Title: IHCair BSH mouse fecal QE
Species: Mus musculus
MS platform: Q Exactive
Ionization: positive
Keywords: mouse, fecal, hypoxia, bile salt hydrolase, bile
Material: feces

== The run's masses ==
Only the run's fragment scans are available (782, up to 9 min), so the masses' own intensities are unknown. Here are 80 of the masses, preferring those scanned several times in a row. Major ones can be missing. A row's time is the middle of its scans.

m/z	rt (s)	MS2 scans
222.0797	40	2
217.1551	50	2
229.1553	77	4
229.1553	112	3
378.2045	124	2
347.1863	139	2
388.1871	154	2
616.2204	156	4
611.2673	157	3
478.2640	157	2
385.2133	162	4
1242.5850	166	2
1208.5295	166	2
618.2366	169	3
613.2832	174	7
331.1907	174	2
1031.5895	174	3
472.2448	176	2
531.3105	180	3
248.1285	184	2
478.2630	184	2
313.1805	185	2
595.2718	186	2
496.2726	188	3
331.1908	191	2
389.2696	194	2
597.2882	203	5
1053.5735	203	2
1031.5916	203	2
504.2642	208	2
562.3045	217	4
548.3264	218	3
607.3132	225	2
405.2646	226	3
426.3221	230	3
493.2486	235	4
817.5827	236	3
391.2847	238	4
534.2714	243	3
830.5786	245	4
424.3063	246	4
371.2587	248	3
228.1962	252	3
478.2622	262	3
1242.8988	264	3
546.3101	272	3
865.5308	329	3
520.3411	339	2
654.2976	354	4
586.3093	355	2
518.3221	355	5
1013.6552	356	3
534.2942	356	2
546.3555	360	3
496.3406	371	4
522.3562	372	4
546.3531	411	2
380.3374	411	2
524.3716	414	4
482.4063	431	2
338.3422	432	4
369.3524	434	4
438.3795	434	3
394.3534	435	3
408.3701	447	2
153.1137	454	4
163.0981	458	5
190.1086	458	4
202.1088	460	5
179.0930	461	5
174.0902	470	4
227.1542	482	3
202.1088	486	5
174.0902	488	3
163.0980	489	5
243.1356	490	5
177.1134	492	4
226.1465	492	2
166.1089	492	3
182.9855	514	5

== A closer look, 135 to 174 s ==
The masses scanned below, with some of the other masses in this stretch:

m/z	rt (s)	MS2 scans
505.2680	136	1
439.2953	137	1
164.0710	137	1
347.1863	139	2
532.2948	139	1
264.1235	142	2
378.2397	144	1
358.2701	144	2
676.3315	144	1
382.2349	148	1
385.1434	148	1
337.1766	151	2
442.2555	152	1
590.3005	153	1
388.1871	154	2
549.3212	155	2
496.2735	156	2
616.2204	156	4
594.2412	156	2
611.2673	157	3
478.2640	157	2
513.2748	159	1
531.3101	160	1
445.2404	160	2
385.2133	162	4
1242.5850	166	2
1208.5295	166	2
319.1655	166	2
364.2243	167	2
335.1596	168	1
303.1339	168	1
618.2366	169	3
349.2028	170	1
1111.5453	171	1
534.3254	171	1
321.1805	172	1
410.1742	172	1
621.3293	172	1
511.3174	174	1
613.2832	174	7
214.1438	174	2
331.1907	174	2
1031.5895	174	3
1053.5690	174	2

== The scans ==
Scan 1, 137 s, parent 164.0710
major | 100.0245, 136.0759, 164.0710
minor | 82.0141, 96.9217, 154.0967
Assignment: Ion C9H10NO2+, likely [M+H]+ of C9H9NO2; structure open.
Ranked candidates for C9H9NO2 [M+H]+: 5-hydroxy-2,3-dihydroindole-1-carbaldehyde, O=CN1CCc2cc(O)ccc21: 0.11 | 6-methyl-4H-1,2-benzoxazin-3-one, Cc1ccc2c(c1)CC(=O)NO2: 0.05 | 3,4-dihydro-2H-pyrano[3,2-c]pyridine-8-carbaldehyde, O=Cc1cncc2c1OCCC2: 0.03 | none of these: 0.81
Assigned peaks: 136.0759 C8H10NO+ (CO lost) | 164.0710 precursor

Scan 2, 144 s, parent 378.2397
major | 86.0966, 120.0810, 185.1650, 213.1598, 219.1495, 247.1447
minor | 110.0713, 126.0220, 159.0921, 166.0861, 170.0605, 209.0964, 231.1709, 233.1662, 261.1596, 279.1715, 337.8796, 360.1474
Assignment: Tentatively Ile-Val-Phe, CCC(C)C(N)C(=O)NC(C(=O)NC(Cc1ccccc1)C(=O)O)C(C)C or a related isomer (C20H31N3O4, [M+H]+). Class: Polypeptides.
Ranked candidates for C20H31N3O4 [M+H]+: Ile-Val-Phe, CCC(C)C(N)C(=O)NC(C(=O)NC(Cc1ccccc1)C(=O)O)C(C)C: 0.12 | Leu-Val-Phe, CC(C)CC(N)C(=O)NC(C(=O)NC(Cc1ccccc1)C(=O)O)C(C)C: 0.10 | Val-Leu-Phe, CC(C)CC(NC(=O)C(N)C(C)C)C(=O)NC(Cc1ccccc1)C(=O)O: 0.07 | Val-Ile-Phe, CCC(C)C(NC(=O)C(N)C(C)C)C(=O)NC(Cc1ccccc1)C(=O)O: 0.06 | none of these: 0.65
Assigned peaks: 86.0966 C5H12N+ | 120.0810 C8H10N+ | 185.1650 C10H21N2O+ | 213.1598 C11H21N2O2+ | 219.1495 C13H19N2O+ | 233.1662 C14H21N2O+ | 247.1447 C14H19N2O2+ | 279.1715 C15H23N2O3+ (C5H9NO lost)

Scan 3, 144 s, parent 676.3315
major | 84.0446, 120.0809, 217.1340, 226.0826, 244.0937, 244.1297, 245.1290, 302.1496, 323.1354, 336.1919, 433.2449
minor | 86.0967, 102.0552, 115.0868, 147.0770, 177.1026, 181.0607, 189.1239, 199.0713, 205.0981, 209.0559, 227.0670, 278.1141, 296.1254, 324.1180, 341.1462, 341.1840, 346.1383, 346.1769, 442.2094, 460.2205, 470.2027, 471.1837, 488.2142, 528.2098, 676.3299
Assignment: Low-mass fragments fit 147.0770 C5H11N2O3+, 120.0809 C8H10N+, 115.0868 C5H11N2O+, 102.0552 C4H8NO2+, 86.0967 C5H12N+, 84.0446 C4H6NO+.

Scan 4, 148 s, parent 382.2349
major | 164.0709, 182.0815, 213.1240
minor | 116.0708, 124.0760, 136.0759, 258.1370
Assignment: Tentative composition C19H32N3O5+. Another ion of the same compound would help confirm this.
Assigned peaks: 164.0709 C9H10NO2+ | 182.0815 C9H12NO3+ | 213.1240 C10H17N2O3+

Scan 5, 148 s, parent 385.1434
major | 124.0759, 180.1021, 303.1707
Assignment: Candidate ion formulas, none certain: C17H25N2O6S+, score 0.76. The first would be C17H24N2O6S as [M+H]+. Assuming C17H25N2O6S+: fragments: 303.1707 C17H23N2O3+, 180.1021 C10H14NO2+, 124.0759 C7H10NO+.

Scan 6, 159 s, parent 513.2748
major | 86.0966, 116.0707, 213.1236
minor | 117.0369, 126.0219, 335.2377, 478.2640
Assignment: Low-mass fragments fit 116.0707 C5H10NO2+, 86.0966 C5H12N+. Candidate ion formulas, none certain: C24H41N4O6S+, score 0.10.

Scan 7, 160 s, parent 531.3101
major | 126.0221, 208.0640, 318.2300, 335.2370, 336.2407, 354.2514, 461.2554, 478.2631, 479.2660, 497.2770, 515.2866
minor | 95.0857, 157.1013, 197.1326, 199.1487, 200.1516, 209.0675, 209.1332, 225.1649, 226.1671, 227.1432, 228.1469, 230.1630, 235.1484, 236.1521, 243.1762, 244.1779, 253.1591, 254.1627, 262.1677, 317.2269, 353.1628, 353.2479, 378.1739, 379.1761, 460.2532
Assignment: Ion C26H47N2O7S+, likely [M+NH4]+ of C26H43NO7S; structure open. Class: Steroids and steroid derivatives.
Ranked candidates for C26H43NO7S [M+NH4]+: 7-oxo-taurodeoxycholate, CC(CCC(=O)NCCS(=O)(=O)O)C1CCC2C3C(=O)CC4CC(O)CCC4(C)C3CC(O)C12C: 0.33 | none of these: 0.67
Assigned peaks: 126.0221 C2H8NO3S+ | 208.0640 C7H14NO4S+ | 209.1332 C16H17+ | 227.1432 C16H19O+ | 318.2300 C19H30N2O2+• | 336.2407 C19H32N2O3+• | 354.2514 C19H34N2O4+• | 460.2532 C26H38NO4S+ | 461.2554 C23H41O7S+ (C3H6N2 lost) | 478.2631 C26H40NO5S+ (2 H2O + NH3 lost)

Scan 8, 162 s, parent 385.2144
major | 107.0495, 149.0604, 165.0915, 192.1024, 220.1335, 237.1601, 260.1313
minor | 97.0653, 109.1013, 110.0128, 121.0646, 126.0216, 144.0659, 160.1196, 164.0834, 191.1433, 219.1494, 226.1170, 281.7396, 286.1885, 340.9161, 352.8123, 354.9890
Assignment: Tentative composition C22H29N2O4+.
Assigned peaks: 107.0495 C7H7O+ | 109.1013 C8H13+ | 121.0646 C8H9O+ | 149.0604 C9H9O2+ | 165.0915 C10H13O2+ | 191.1433 C13H19O+ | 192.1024 C11H14NO2+ | 219.1494 C13H19N2O+ | 220.1335 C13H18NO2+ | 237.1601 C13H21N2O2+

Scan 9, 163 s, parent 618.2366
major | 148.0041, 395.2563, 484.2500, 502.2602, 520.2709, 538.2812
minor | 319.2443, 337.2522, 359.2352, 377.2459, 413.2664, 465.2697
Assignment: Tentatively 3-Sulfocholyltaurine, CC(CCC(=O)NCCS(=O)(=O)O)C1CCC2C3C(O)CC4CC(OS(=O)(=O)O)CCC4(C)C3CC(O)C12C or a related isomer (C26H45NO10S2, [M+Na]+). Class: Steroids and steroid derivatives.
Ranked candidates for C26H45NO10S2 [M+Na]+: 3-Sulfocholyltaurine, CC(CCC(=O)NCCS(=O)(=O)O)C1CCC2C3C(O)CC4CC(OS(=O)(=O)O)CCC4(C)C3CC(O)C12C: 0.14 | CC(CCC(=O)NCCS(=O)(=O)O)C1CCC2C3C(OS(=O)(=O)O)CC4CC(O)CCC4(C)C3CC(O)C12C: 0.09 | CC(CCC(=O)NCCS(=O)(=O)O)C1CCC2C3C(OS(=O)(=O)O)C(O)C4CC(O)CCC4(C)C3CCC12C: 0.07 | none of these: 0.70
Assigned peaks: 413.2664 C24H38NaO4+ | 484.2500 C25H40O7S+• | 502.2602 C25H42O8S+• | 520.2709 C26H43NNaO6S+ (H2O4S lost) | 538.2812 C26H45NNaO7S+ (SO3 lost)

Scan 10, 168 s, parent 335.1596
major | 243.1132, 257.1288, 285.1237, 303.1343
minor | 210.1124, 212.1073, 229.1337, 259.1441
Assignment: Ion C17H23N2O5+, likely [M+H]+ of C17H22N2O5; structure open.
Assigned peaks: 229.1337 C14H17N2O+ | 243.1132 C14H15N2O2+ (C3H8O3 lost) | 257.1288 C15H17N2O2+ (C2H6O3 lost) | 259.1441 C15H19N2O2+ (C2H4O3 lost) | 285.1237 C16H17N2O3+ | 303.1343 C16H19N2O4+ (CH4O lost)

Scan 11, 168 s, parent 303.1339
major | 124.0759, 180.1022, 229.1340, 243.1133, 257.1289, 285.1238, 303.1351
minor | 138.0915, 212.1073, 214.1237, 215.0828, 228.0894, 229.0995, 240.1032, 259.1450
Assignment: Ion formula C16H19N2O4+; adduct and structure open.
Assigned peaks: 124.0759 C7H10NO+ | 180.1022 C10H14NO2+ | 229.1340 C14H17N2O+ (C2H2O3 lost) | 243.1133 C14H15N2O2+ (C2H4O2 lost) | 257.1289 C15H17N2O2+ (CH2O2 lost) | 285.1238 C16H17N2O3+ (H2O lost) | 303.1351 precursor

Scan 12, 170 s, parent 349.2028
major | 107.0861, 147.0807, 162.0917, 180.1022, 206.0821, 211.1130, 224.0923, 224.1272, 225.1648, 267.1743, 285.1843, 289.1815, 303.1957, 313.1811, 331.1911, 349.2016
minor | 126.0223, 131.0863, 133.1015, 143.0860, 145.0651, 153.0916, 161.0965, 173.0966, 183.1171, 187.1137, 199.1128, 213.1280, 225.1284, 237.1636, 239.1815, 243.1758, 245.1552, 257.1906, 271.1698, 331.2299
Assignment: Ion C20H29O5+, likely [M+H]+ of C20H28O5; structure open.
Assigned peaks: 107.0861 C8H11+ | 131.0863 C10H11+ | 133.1015 C10H13+ | 143.0860 C11H11+ | 145.0651 C10H9O+ | 147.0807 C10H11O+ | 153.0916 C9H13O2+ | 161.0965 C11H13O+ | 173.0966 C12H13O+ | 183.1171 C14H15+ | 199.1128 C14H15O+ | 213.1280 C15H17O+ | 225.1648 C17H21+ | 237.1636 C18H21+ | 243.1758 C17H23O+ | 257.1906 C18H25O+ (C2H4O4 lost) | 267.1743 C19H23O+ | 271.1698 C18H23O2+ (C2H6O3 lost) | 285.1843 C19H25O2+ (CH2O2 + H2O lost) | 289.1815 C18H25O3+ (C2H4O2 lost) | 303.1957 C19H27O3+ (CH2O2 lost) | 313.1811 C20H25O3+ (2 H2O lost) | 331.1911 C20H27O4+ (H2O lost) | 349.2016 precursor

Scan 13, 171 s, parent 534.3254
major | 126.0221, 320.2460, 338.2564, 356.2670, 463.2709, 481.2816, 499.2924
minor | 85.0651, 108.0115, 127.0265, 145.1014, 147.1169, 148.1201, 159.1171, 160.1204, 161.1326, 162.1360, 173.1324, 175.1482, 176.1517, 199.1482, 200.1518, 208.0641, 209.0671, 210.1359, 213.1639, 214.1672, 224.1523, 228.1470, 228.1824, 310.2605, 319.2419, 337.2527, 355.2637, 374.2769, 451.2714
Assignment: Low-mass fragments fit 161.1326 C12H17+, 159.1171 C12H15+, 147.1169 C11H15+.

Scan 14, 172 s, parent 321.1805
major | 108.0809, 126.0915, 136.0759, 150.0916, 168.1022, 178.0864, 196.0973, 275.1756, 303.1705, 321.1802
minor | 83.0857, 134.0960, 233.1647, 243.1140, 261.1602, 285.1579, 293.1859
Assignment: Ion C17H25N2O4+, likely [M+H]+ of C17H24N2O4; structure open.
Assigned peaks: 83.0857 C6H11+ | 108.0809 C7H10N+ | 126.0915 C7H12NO+ | 136.0759 C8H10NO+ | 150.0916 C9H12NO+ | 168.1022 C9H14NO2+ | 178.0864 C10H12NO2+ | 196.0973 C10H14NO3+ | 233.1647 C14H21N2O+ (C3H4O3 lost) | 261.1602 C15H21N2O2+ (C2H4O2 lost) | 275.1756 C16H23N2O2+ (CH2O2 lost) | 293.1859 C16H25N2O3+ (CO lost) | 303.1705 C17H23N2O3+ (H2O lost) | 321.1802 precursor

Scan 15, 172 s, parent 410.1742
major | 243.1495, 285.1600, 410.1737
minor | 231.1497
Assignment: Candidate ion formulas, none certain: C19H28N3O5S+, score 0.42.

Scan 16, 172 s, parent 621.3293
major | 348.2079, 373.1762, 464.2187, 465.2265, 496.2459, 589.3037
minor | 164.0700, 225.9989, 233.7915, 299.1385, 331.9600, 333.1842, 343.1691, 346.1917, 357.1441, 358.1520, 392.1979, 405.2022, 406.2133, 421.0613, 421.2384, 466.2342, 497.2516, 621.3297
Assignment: Tentative composition C34H45N4O7+.
Assigned peaks: 299.1385 C17H19N2O3+ | 346.1917 C22H24N3O+ | 348.2079 C22H26N3O+ | 357.1441 C19H21N2O5+ | 373.1762 C20H25N2O5+ | 406.2133 C24H28N3O3+ | 421.2384 C27H33O4+ | 464.2187 C26H30N3O5+ | 466.2342 C26H32N3O5+ | 496.2459 C27H34N3O6+ | 589.3037 C33H41N4O6+ (CH4O lost) | 621.3297 precursor

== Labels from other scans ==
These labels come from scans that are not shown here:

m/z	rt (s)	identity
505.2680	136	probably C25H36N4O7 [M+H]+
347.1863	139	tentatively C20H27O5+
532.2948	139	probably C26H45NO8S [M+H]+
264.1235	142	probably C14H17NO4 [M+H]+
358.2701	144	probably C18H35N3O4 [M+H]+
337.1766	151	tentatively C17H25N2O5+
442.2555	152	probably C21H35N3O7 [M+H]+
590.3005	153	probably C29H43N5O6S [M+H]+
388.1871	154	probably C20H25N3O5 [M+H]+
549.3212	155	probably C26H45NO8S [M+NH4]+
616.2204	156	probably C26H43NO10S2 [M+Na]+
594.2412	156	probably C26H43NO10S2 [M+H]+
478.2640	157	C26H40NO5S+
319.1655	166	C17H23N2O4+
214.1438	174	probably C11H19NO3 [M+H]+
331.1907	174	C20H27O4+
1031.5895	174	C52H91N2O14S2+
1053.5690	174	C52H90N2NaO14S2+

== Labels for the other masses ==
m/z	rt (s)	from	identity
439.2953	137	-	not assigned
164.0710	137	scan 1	probably C9H9NO2 [M+H]+
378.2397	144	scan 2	tentatively Ile-Val-Phe or an isomer, C20H31N3O4 [M+H]+
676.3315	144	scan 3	not assigned
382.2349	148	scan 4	tentatively C19H32N3O5+
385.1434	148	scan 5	not assigned
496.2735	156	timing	probably [M+H-2H2O]+ of the molecule that gives 549.3212 (C26H45NO8S)
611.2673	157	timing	probably [M+NH4]+ of the molecule that gives 594.2412 (C26H43NO10S2)
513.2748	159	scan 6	not assigned
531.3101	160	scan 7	probably C26H43NO7S [M+NH4]+
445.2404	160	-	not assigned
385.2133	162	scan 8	tentatively C22H29N2O4+
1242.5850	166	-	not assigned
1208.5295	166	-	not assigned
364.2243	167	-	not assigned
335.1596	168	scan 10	probably C17H22N2O5 [M+H]+
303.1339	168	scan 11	C16H19N2O4+
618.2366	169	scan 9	tentatively 3-Sulfocholyltaurine or an isomer, C26H45NO10S2 [M+Na]+
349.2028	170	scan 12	probably C20H28O5 [M+H]+
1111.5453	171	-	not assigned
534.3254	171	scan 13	not assigned
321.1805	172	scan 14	probably C17H24N2O4 [M+H]+
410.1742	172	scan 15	not assigned
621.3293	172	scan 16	tentatively C34H45N4O7+
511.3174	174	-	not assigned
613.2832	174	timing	probably [M+NH4]+ of the molecule that gives 618.2366 (tentatively 3-Sulfocholyltaurine or an isomer)

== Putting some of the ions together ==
- At 155 s, 2 masses probably come from one molecule, C26H45NO8S: 549.3212 [M+NH4]+ and 496.2735 [M+H-2H2O]+.
- At 156 s, 2 masses probably come from one molecule, C26H43NO10S2: 594.2412 [M+H]+ and 611.2673 [M+NH4]+.
- At 169 s, 2 masses probably come from one molecule, tentatively 3-Sulfocholyltaurine or an isomer (C26H45NO10S2): 618.2366 [M+Na]+ and 613.2832 [M+NH4]+.